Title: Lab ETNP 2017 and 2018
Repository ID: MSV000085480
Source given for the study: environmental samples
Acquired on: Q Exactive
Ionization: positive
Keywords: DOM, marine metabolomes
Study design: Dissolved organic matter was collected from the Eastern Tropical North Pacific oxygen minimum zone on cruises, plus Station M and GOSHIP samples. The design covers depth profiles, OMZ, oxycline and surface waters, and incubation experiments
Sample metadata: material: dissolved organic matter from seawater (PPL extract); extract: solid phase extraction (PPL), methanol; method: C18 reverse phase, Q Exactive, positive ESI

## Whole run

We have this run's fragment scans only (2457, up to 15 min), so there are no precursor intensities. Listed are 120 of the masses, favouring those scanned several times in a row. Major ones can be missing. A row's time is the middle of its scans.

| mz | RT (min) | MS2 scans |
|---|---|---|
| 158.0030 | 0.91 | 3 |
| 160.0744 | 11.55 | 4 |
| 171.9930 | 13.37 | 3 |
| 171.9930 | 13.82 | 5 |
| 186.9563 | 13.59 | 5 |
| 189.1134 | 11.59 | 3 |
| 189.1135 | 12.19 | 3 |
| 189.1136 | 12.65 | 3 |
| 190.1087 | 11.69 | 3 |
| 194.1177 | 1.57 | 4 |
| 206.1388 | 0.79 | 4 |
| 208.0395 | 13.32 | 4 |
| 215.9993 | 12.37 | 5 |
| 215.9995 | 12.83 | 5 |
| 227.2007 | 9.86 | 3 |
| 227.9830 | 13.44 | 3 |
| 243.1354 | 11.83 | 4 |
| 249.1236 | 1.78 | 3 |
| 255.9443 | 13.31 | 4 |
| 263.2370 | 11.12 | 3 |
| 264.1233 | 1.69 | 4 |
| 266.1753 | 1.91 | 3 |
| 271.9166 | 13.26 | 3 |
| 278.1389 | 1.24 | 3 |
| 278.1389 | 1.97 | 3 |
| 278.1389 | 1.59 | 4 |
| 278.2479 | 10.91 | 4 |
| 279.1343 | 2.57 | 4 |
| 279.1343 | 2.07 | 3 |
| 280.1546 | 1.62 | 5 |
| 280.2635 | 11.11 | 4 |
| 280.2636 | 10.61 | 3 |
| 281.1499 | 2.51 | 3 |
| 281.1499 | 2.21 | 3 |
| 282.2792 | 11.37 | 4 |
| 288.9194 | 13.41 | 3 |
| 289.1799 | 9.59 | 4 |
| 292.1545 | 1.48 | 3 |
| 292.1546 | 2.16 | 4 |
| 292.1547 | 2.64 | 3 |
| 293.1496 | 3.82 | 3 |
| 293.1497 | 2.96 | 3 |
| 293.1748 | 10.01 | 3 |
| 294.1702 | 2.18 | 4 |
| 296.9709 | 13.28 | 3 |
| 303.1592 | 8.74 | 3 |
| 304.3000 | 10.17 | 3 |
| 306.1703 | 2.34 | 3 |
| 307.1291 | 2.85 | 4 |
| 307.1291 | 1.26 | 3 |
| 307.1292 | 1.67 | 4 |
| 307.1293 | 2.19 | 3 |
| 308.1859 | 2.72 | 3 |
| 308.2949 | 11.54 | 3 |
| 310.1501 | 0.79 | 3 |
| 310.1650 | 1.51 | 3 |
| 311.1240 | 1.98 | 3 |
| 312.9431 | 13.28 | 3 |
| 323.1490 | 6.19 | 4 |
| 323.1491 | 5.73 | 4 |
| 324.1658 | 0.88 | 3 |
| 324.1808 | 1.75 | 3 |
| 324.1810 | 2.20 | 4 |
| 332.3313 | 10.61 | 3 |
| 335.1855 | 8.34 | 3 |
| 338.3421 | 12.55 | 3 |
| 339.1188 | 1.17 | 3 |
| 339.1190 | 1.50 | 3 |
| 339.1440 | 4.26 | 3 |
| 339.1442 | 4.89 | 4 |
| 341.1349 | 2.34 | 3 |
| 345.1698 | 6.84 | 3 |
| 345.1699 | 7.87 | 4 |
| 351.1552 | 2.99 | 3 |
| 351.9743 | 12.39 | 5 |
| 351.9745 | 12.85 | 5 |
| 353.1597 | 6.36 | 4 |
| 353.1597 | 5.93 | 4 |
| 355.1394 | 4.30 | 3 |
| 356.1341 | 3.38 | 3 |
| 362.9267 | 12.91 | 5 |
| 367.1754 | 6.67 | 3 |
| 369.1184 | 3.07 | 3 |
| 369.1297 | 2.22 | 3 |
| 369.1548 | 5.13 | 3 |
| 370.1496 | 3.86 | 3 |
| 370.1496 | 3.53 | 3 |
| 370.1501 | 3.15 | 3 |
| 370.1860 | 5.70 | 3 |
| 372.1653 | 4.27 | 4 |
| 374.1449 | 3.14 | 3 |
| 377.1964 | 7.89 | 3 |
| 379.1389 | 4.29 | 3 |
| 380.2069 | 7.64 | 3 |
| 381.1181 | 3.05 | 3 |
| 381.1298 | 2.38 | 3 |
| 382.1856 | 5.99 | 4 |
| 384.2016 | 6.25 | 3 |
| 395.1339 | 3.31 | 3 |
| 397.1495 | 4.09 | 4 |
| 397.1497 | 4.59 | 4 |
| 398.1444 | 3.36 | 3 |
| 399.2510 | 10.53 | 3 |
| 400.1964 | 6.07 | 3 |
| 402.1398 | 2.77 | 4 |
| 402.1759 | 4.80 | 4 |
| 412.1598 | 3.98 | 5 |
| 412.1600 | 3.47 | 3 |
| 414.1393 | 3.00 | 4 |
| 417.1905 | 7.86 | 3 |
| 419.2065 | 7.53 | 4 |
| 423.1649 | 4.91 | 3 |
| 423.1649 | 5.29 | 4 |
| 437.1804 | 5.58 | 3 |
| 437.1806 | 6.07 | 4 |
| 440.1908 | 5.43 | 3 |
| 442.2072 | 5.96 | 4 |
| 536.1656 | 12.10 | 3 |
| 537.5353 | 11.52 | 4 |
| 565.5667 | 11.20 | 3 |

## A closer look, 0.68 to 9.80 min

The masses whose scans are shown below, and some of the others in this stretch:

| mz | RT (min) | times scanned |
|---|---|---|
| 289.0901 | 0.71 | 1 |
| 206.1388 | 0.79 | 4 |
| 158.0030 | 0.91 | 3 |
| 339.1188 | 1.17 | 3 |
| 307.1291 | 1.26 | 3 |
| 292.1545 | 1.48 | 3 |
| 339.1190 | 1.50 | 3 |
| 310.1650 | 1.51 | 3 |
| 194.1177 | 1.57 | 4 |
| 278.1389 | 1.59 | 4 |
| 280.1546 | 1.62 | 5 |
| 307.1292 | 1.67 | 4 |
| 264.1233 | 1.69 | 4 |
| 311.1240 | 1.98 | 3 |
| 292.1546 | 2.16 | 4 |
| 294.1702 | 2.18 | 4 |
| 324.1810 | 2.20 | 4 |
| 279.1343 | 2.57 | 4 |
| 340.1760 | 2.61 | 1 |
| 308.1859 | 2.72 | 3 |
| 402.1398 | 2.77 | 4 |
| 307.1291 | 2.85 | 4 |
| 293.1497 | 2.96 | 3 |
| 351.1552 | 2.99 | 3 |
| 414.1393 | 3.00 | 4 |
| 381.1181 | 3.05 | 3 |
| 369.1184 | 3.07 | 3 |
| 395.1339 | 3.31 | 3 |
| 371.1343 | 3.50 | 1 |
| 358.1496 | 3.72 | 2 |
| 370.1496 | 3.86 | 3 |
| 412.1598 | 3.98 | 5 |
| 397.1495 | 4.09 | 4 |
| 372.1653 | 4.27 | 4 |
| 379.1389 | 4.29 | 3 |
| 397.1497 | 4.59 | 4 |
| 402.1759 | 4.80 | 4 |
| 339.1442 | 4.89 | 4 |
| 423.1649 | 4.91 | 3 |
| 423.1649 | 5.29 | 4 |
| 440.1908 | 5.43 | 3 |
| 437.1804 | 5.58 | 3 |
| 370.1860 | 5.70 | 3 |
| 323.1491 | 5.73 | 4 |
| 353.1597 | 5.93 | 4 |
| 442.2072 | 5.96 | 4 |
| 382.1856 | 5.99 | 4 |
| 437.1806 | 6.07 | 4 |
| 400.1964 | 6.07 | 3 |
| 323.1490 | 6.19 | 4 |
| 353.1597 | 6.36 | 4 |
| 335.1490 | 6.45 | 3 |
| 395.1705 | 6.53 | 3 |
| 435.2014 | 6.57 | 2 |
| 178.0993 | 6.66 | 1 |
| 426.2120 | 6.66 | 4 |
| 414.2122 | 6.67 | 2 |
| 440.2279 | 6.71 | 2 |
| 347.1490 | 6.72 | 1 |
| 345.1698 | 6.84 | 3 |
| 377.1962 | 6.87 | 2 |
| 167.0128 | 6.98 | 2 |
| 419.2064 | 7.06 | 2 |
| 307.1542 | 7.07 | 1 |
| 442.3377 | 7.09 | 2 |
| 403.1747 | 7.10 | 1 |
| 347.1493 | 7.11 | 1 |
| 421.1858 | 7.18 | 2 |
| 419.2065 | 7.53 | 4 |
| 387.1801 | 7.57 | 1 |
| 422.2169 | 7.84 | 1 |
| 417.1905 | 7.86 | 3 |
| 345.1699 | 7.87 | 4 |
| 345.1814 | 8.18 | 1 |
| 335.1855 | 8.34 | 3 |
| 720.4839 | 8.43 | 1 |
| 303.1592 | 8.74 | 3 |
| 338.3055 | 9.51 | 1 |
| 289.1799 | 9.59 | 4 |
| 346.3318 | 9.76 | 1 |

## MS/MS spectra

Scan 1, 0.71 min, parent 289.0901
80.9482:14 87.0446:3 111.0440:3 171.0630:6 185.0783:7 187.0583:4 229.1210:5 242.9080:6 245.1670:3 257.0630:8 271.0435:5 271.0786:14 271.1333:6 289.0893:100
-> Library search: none. No formula scored well. Neutral losses: H2O to 271.0786, CH4O to 257.0630. Low-mass fragments fit 111.0440 C6H7O2+, 87.0446 C4H7O2+.

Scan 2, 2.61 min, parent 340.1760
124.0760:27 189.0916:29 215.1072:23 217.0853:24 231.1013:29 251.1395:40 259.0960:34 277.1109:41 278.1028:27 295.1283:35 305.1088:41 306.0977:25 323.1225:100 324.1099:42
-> Ion formula probably C17H26NO6+. Confidence 0.56.
Peak assignments:
189.0916: C12H13O2+
215.1072: C14H15O2+
231.1013: C14H15O3+
259.0960: C15H15O4+
278.1028: C14H16NO5+

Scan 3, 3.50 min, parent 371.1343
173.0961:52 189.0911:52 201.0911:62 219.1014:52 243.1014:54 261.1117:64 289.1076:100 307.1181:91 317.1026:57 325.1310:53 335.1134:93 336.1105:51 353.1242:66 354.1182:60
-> Likely formula C17H22O9 ([M+H]+, ion C17H23O9+). Confidence 0.97.
Peak assignments:
173.0961: C12H13O+
189.0911: C12H13O2+
201.0911: C13H13O2+
219.1014: C13H15O3+
243.1014: C15H15O3+
261.1117: C15H17O4+
289.1076: C16H17O5+
307.1181: C16H19O6+ loss of CH2O2 + H2O
317.1026: C17H17O6+ loss of 3 H2O
335.1134: C17H19O7+ loss of 2 H2O
353.1242: C17H21O8+ loss of H2O

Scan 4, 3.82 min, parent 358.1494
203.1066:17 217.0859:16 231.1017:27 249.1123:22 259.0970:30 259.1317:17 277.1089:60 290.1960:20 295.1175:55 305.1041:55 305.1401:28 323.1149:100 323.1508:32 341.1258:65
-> Composition C16H24NO8+; not identified further. A better scan would help confirm this.

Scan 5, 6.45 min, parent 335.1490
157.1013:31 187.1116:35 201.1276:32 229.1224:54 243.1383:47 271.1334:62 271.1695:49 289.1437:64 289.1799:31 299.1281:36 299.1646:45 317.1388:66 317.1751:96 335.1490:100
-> Likely formula C18H22O6 ([M+H]+, ion C18H23O6+). Confidence 0.75.
Peak assignments:
157.1013: C12H13+
187.1116: C13H15O+
201.1276: C14H17O+
229.1224: C15H17O2+
243.1383: C16H19O2+ loss of C2H4O4
271.1334: C17H19O3+ loss of CH2O2 + H2O
289.1437: C17H21O4+ loss of CH2O2
299.1281: C18H19O4+ loss of 2 H2O
317.1388: C18H21O5+ loss of H2O
335.1490: C18H23O6+ precursor

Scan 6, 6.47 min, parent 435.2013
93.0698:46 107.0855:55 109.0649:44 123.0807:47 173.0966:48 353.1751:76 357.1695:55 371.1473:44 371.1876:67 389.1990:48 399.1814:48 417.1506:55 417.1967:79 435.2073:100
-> Ion formula probably C23H31O8+. Confidence 0.90.
Peak assignments:
93.0698: C7H9+
107.0855: C8H11+
109.0649: C7H9O+
123.0807: C8H11O+
173.0966: C12H13O+
353.1751: C22H25O4+
357.1695: C21H25O5+ loss of C2H6O3
399.1814: C23H27O6+ loss of 2 H2O

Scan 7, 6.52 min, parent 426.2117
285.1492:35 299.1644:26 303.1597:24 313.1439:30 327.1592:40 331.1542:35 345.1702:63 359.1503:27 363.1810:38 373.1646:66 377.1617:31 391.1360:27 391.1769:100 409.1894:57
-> Likely formula C21H28O8 ([M+NH4]+, ion C21H32NO8+). Confidence 0.96.
Peak assignments:
285.1492: C18H21O3+
299.1644: C19H23O3+
303.1597: C18H23O4+
313.1439: C19H21O4+
327.1592: C20H23O4+
331.1542: C19H23O5+
345.1702: C20H25O5+
359.1503: C20H23O6+
363.1810: C20H27O6+ loss of CH5NO2
373.1646: C21H25O6+ loss of 2 H2O + NH3

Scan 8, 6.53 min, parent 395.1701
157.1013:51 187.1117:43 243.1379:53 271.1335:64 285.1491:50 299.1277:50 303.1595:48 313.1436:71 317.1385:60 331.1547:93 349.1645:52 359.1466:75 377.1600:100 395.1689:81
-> Likely formula C20H26O8 ([M+H]+, ion C20H27O8+). Confidence 0.88.
Peak assignments:
157.1013: C12H13+
187.1117: C13H15O+
243.1379: C16H19O2+
271.1335: C17H19O3+
285.1491: C18H21O3+
299.1277: C18H19O4+
303.1595: C18H23O4+ loss of C2H4O4
313.1436: C19H21O4+
317.1385: C18H21O5+ loss of C2H6O3
331.1547: C19H23O5+ loss of CH2O2 + H2O
349.1645: C19H25O6+ loss of CH2O2
377.1600: C20H25O7+ loss of H2O
395.1689: C20H27O8+ precursor

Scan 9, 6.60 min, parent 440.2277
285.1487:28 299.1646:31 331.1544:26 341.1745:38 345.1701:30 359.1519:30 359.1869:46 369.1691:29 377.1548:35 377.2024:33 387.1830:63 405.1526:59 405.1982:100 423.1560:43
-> Composition C22H34NO8+; not identified further. A better scan would help confirm this.

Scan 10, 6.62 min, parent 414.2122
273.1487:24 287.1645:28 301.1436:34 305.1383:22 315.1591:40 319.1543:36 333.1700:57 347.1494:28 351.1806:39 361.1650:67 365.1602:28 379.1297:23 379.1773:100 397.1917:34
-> Likely formula C20H28O8 ([M+NH4]+, ion C20H32NO8+). Confidence 0.95.
Peak assignments:
273.1487: C17H21O3+
287.1645: C18H23O3+
301.1436: C18H21O4+
305.1383: C17H21O5+
315.1591: C19H23O4+
319.1543: C18H23O5+
333.1700: C19H25O5+
347.1494: C19H23O6+
351.1806: C19H27O6+ loss of CH5NO2
361.1650: C20H25O6+ loss of 2 H2O + NH3
365.1602: C19H25O7+

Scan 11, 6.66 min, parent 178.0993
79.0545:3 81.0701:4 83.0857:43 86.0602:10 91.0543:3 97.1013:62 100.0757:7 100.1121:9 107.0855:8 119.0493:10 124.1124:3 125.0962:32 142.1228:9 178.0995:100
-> [M+H]+ of C8H16ClNO; best candidate, uncertain: 8-chlorooctanamide, NC(=O)CCCCCCCCl. Confidence 0.64. Class: Fatty Acyls.
Peak assignments:
79.0545: C6H7+
81.0701: C6H9+
83.0857: C6H11+ loss of C2H6ClNO
86.0602: C4H8NO+ loss of C4H9Cl
97.1013: C7H13+ loss of CH4ClNO
100.0757: C5H10NO+ loss of C3H7Cl
100.1121: C6H14N+ loss of C2H3ClO
124.1124: C8H14N+
142.1228: C8H16NO+ loss of HCl
178.0995: C8H17ClNO+ precursor
Possible structures for C8H16ClNO [M+H]+ (probability):
8-chlorooctanamide, NC(=O)CCCCCCCCl: 64%
other: 36%

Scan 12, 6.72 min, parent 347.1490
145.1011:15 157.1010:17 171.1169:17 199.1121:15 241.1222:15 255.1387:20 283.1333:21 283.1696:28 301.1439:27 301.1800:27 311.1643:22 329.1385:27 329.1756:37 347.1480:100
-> Likely formula C19H22O6 ([M+H]+, ion C19H23O6+). Confidence 0.76.
Peak assignments:
145.1011: C11H13+
157.1010: C12H13+
171.1169: C13H15+
199.1121: C14H15O+
241.1222: C16H17O2+
255.1387: C17H19O2+ loss of C2H4O4
283.1333: C18H19O3+ loss of CH2O2 + H2O
301.1439: C18H21O4+ loss of CH2O2
329.1385: C19H21O5+ loss of H2O
347.1480: C19H23O6+ precursor
Possible structures for C19H22O6 [M+H]+ (probability):
Gibberellic acid, C=C1CC23CC1(O)CCC2C12C=CC(O)C(C)(C(=O)O1)C2C3C(=O)O: 17%
Ponalactone A, CC(C)C1OC(=O)C=C2C1=CC1OC(=O)C3(C)C(O)C4OC4C2(C)C13: 6%
other: 77%

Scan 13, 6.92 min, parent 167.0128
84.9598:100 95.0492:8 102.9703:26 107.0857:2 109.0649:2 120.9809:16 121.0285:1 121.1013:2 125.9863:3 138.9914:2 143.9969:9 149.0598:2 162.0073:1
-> Reads as inorganic or metal-containing ion. Confidence 0.80.

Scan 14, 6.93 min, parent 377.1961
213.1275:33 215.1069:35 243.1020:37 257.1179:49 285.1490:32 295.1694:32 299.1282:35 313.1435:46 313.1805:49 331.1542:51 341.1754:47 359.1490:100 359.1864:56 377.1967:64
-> Likely formula C21H28O6 ([M+H]+, ion C21H29O6+). Confidence 0.83.
Peak assignments:
213.1275: C15H17O+
215.1069: C14H15O2+
243.1020: C15H15O3+
257.1179: C16H17O3+
285.1490: C18H21O3+ loss of C3H8O3
295.1694: C20H23O2+
299.1282: C18H19O4+
313.1435: C19H21O4+
313.1805: C20H25O3+ loss of CH2O2 + H2O
331.1542: C19H23O5+ loss of C2H6O
341.1754: C21H25O4+ loss of 2 H2O
359.1864: C21H27O5+ loss of H2O
377.1967: C21H29O6+ precursor
Possible structures for C21H28O6 [M+H]+ (probability):
picrasin B, COC1=C(C)C2CC(=O)OC3CC4C(C)CC(O)C(=O)C4(C)C(C1=O)C32C: 9%
COC1=CC(C)C2CC3OC(=O)CC4C(C)C(O)C(=O)C(C2(C)C1=O)C34C: 5%
other: 86%

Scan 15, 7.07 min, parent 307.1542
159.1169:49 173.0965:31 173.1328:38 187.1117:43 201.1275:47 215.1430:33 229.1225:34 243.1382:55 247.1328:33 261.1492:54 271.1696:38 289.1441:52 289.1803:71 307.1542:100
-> Likely formula C17H22O5 ([M+H]+, ion C17H23O5+). Confidence 0.80.
Peak assignments:
159.1169: C12H15+
173.0965: C12H13O+
173.1328: C13H17+
187.1117: C13H15O+
201.1275: C14H17O+
215.1430: C15H19O+ loss of C2H4O4
229.1225: C15H17O2+ loss of C2H6O3
243.1382: C16H19O2+ loss of CH2O2 + H2O
247.1328: C15H19O3+ loss of C2H4O2
261.1492: C16H21O3+ loss of CH2O2
289.1441: C17H21O4+ loss of H2O
307.1542: C17H23O5+ precursor

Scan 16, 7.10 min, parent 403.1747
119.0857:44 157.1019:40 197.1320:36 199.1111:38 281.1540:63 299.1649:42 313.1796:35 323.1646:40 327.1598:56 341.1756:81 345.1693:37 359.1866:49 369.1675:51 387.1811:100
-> Reads as metal adduct ion. Confidence 0.54.

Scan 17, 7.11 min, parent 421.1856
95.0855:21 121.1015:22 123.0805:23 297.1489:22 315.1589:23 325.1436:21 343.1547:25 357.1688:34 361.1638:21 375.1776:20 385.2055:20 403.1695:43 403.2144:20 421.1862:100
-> Likely formula C22H28O8 ([M+H]+, ion C22H29O8+). Confidence 0.83.
Peak assignments:
95.0855: C7H11+
121.1015: C9H13+
123.0805: C8H11O+
297.1489: C19H21O3+
315.1589: C19H23O4+
325.1436: C20H21O4+
343.1547: C20H23O5+ loss of C2H6O3
361.1638: C20H25O6+ loss of C2H4O2
421.1862: C22H29O8+ precursor
Possible structures for C22H28O8 [M+H]+ (probability):
CC(=O)OC1C(=O)OC2CC3C(C)=CC(=O)C(O)C3(C)C3C4OCC23C1C(C)C4O (in silico): 8%
CC(=O)OC1C(=O)OC2CC3C(C)=CC(=O)C(O)C3(C)C3C(=O)C(O)C(C)C1C23C (in silico): 4%
other: 88%

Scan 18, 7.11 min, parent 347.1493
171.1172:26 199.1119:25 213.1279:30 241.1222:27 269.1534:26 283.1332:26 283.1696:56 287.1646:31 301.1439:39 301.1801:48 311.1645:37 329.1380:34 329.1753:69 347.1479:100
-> Likely formula C19H22O6 ([M+H]+, ion C19H23O6+). Confidence 0.91.
Peak assignments:
171.1172: C13H15+
199.1119: C14H15O+
213.1279: C15H17O+
241.1222: C16H17O2+
269.1534: C18H21O2+ loss of CH2O4
283.1332: C18H19O3+ loss of CH2O2 + H2O
301.1439: C18H21O4+ loss of CH2O2
329.1380: C19H21O5+ loss of H2O
347.1479: C19H23O6+ precursor

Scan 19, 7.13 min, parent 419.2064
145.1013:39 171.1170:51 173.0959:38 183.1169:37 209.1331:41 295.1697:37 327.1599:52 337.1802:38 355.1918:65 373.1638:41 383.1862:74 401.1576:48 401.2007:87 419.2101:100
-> Ion formula probably C23H31O7+. Confidence 0.90.
Peak assignments:
145.1013: C11H13+
171.1170: C13H15+
173.0959: C12H13O+
183.1169: C14H15+
209.1331: C16H17+
295.1697: C20H23O2+
327.1599: C20H23O4+ loss of C3H8O3
337.1802: C22H25O3+
355.1918: C22H27O4+ loss of CH2O2 + H2O
373.1638: C21H25O6+ loss of C2H6O
383.1862: C23H27O5+ loss of 2 H2O
419.2101: C23H31O7+ precursor

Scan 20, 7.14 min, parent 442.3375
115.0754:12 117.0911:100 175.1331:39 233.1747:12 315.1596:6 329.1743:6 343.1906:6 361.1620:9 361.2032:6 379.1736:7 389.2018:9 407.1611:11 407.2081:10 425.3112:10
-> Composition C21H48NO8+; not identified further. This ion alone may not settle the call. Confidence 0.95.
Peak assignments:
115.0754: C6H11O2+
117.0911: C6H13O2+
175.1331: C9H19O3+
233.1747: C12H25O4+
425.3112: C21H45O8+ loss of NH3

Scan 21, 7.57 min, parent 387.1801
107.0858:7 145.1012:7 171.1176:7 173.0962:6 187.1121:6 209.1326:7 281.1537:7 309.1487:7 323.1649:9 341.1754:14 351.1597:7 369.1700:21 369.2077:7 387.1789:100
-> Composition C22H27O6+; not identified further. Confidence 0.99.
Peak assignments:
107.0858: C8H11+
145.1012: C11H13+
171.1176: C13H15+
173.0962: C12H13O+
187.1121: C13H15O+
209.1326: C16H17+
281.1537: C19H21O2+
309.1487: C20H21O3+ loss of C2H6O3
323.1649: C21H23O3+ loss of CH2O2 + H2O
341.1754: C21H25O4+ loss of CH2O2
351.1597: C22H23O4+ loss of 2 H2O
369.1700: C22H25O5+ loss of H2O
387.1789: C22H27O6+ precursor

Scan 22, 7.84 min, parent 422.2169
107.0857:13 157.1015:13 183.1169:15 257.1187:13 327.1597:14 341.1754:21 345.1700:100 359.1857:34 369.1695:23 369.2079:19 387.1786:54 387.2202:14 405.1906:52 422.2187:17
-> Likely formula C22H28O7 ([M+NH4]+, ion C22H32NO7+). Confidence 0.92.
Peak assignments:
107.0857: C8H11+
157.1015: C12H13+
183.1169: C14H15+
327.1597: C20H23O4+
341.1754: C21H25O4+
345.1700: C20H25O5+ loss of C2H7NO2
359.1857: C21H27O5+ loss of CH5NO2
369.1695: C22H25O5+ loss of 2 H2O + NH3
405.1906: C22H29O7+ loss of NH3
422.2187: C22H32NO7+ precursor

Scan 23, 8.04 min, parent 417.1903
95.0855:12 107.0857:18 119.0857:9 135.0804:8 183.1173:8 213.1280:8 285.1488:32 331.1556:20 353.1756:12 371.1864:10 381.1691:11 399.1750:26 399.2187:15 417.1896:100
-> Composition C23H29O7+; not identified further. Confidence 0.99.
Peak assignments:
95.0855: C7H11+
107.0857: C8H11+
119.0857: C9H11+
135.0804: C9H11O+
183.1173: C14H15+
213.1280: C15H17O+
285.1488: C18H21O3+
353.1756: C22H25O4+ loss of CH2O2 + H2O
371.1864: C22H27O5+ loss of CH2O2
381.1691: C23H25O5+ loss of 2 H2O
417.1896: C23H29O7+ precursor

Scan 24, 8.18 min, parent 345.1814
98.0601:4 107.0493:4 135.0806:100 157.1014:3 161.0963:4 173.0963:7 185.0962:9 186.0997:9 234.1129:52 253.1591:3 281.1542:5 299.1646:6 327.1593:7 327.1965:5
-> Composition C19H25N2O4+; not identified further. Confidence 0.97.
Peak assignments:
107.0493: C7H7O+
135.0806: C9H11O+
161.0963: C11H13O+
173.0963: C12H13O+
185.0962: C13H13O+
234.1129: C13H16NO3+

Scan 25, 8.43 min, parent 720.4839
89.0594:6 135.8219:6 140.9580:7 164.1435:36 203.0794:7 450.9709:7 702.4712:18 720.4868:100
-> [M+H]+ of C44H65NO7; best candidate, uncertain: C=C1CCCC2=NCC(C)C(C)CC23CCC(C2(C)C=C(C)C(=O)O2)=C(C)C3C=C(C)C(O)CC2OC3(CCC4(OC(CCC4(C)O)C1)O3)CC2C. Confidence 0.53.
Peak assignments:
164.1435: C11H18N+
720.4868: C44H66NO7+ precursor
Possible structures for C44H65NO7 [M+H]+ (probability):
C=C1CCCC2=NCC(C)C(C)CC23CCC(C2(C)C=C(C)C(=O)O2)=C(C)C3C=C(C)C(O)CC2OC3(CCC4(OC(CCC4(C)O)C1)O3)CC2C: 53%
other: 47%

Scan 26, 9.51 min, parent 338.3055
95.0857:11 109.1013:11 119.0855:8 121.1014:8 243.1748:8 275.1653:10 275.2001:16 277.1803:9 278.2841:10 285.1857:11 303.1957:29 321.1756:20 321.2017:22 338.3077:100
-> Ion formula probably C21H40NO2+. This ion alone may not settle the call.

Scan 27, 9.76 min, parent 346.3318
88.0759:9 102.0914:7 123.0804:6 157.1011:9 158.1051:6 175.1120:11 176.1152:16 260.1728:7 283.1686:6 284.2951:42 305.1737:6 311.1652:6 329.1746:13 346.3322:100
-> Composition C20H44NO3+; not identified further.

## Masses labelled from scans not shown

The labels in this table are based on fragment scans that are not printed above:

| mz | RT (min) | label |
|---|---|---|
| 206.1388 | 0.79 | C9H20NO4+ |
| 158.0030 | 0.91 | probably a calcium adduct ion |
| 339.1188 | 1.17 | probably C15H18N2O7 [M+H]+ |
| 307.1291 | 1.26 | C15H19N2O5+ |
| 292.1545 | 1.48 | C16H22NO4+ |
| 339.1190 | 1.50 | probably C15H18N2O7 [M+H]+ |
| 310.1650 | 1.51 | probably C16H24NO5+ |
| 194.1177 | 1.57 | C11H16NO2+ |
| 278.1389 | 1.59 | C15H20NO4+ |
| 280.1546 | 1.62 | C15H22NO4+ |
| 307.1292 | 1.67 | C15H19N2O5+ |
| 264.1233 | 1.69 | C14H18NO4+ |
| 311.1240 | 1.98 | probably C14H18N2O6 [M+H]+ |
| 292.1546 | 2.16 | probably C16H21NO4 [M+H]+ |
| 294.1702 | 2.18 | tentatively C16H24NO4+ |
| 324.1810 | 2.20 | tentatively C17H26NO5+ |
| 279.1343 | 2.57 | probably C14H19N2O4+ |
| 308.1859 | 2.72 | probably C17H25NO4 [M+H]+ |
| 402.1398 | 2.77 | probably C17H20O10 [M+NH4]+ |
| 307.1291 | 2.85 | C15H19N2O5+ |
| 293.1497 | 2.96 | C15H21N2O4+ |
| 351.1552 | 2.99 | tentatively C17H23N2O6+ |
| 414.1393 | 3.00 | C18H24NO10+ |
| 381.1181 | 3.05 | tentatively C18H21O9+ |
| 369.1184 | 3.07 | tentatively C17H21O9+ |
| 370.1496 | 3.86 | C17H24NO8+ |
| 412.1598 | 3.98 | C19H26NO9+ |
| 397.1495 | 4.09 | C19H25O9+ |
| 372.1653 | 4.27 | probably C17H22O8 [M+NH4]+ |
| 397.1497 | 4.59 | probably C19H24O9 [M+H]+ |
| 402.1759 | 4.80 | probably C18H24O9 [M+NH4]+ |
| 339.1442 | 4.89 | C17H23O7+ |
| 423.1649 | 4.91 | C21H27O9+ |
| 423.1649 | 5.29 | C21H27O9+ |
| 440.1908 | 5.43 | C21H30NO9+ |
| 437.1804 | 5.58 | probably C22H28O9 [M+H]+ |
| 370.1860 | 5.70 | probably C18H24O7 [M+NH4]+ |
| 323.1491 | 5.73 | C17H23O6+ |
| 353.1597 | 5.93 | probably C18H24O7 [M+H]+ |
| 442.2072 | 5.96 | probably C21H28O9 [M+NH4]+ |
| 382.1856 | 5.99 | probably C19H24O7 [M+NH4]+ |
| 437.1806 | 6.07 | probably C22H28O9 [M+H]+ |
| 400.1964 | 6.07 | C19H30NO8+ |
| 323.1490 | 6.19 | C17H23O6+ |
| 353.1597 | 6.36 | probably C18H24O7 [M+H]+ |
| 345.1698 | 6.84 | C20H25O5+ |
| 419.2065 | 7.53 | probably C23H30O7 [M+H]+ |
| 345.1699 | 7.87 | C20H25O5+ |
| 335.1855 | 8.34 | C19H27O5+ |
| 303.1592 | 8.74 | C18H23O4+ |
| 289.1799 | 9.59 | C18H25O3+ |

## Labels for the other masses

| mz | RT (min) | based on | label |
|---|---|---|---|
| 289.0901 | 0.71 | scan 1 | no label |
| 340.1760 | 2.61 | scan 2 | tentatively C17H26NO6+ |
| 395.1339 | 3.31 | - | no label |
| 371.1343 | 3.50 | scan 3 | probably C17H22O9 [M+H]+ |
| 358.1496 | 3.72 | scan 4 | probably C16H24NO8+ |
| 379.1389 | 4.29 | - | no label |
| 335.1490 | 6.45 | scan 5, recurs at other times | probably C18H22O6 [M+H]+ (perhaps background, or a peak's tail) |
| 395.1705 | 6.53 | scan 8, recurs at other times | probably C20H26O8 [M+H]+ (perhaps background, or a peak's tail) |
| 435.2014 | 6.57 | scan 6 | tentatively C23H31O8+ |
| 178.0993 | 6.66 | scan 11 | tentatively 8-chlorooctanamide, C8H16ClNO [M+H]+ |
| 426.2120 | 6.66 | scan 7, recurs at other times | probably C21H28O8 [M+NH4]+ (perhaps background, or a peak's tail) |
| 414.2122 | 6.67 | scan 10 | probably C20H28O8 [M+NH4]+ |
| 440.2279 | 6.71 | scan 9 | probably C22H34NO8+ |
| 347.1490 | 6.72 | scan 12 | probably C19H22O6 [M+H]+ |
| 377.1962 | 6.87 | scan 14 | probably C21H28O6 [M+H]+ |
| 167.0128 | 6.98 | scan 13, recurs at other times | probably an inorganic or metal-containing ion (perhaps background, or a peak's tail) |
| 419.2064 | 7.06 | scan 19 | tentatively C23H31O7+ |
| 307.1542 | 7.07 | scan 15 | probably C17H22O5 [M+H]+ |
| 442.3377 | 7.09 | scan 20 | probably C21H48NO8+ |
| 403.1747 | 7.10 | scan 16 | probably a metal adduct ion |
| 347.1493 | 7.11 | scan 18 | probably C19H22O6 [M+H]+ |
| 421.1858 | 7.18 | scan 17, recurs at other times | probably C22H28O8 [M+H]+ (perhaps background, or a peak's tail) |
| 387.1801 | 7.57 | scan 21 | C22H27O6+ |
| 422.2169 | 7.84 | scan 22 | probably C22H28O7 [M+NH4]+ |
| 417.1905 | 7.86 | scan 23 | C23H29O7+ |
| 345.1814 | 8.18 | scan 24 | C19H25N2O4+ |
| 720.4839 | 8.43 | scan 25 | tentatively C=C1CCCC2=NCC(C)C(C)CC23CCC(C2(C)C=C(C)C(=O)O2)=C(C)C3C=C(C)C(O)CC2OC3(CCC4(OC(CCC4(C)O)C1)O3)CC2C, C44H65NO7 [M+H]+ |
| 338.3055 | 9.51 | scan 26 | tentatively C21H40NO2+ |
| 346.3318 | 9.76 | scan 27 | probably C20H44NO3+ |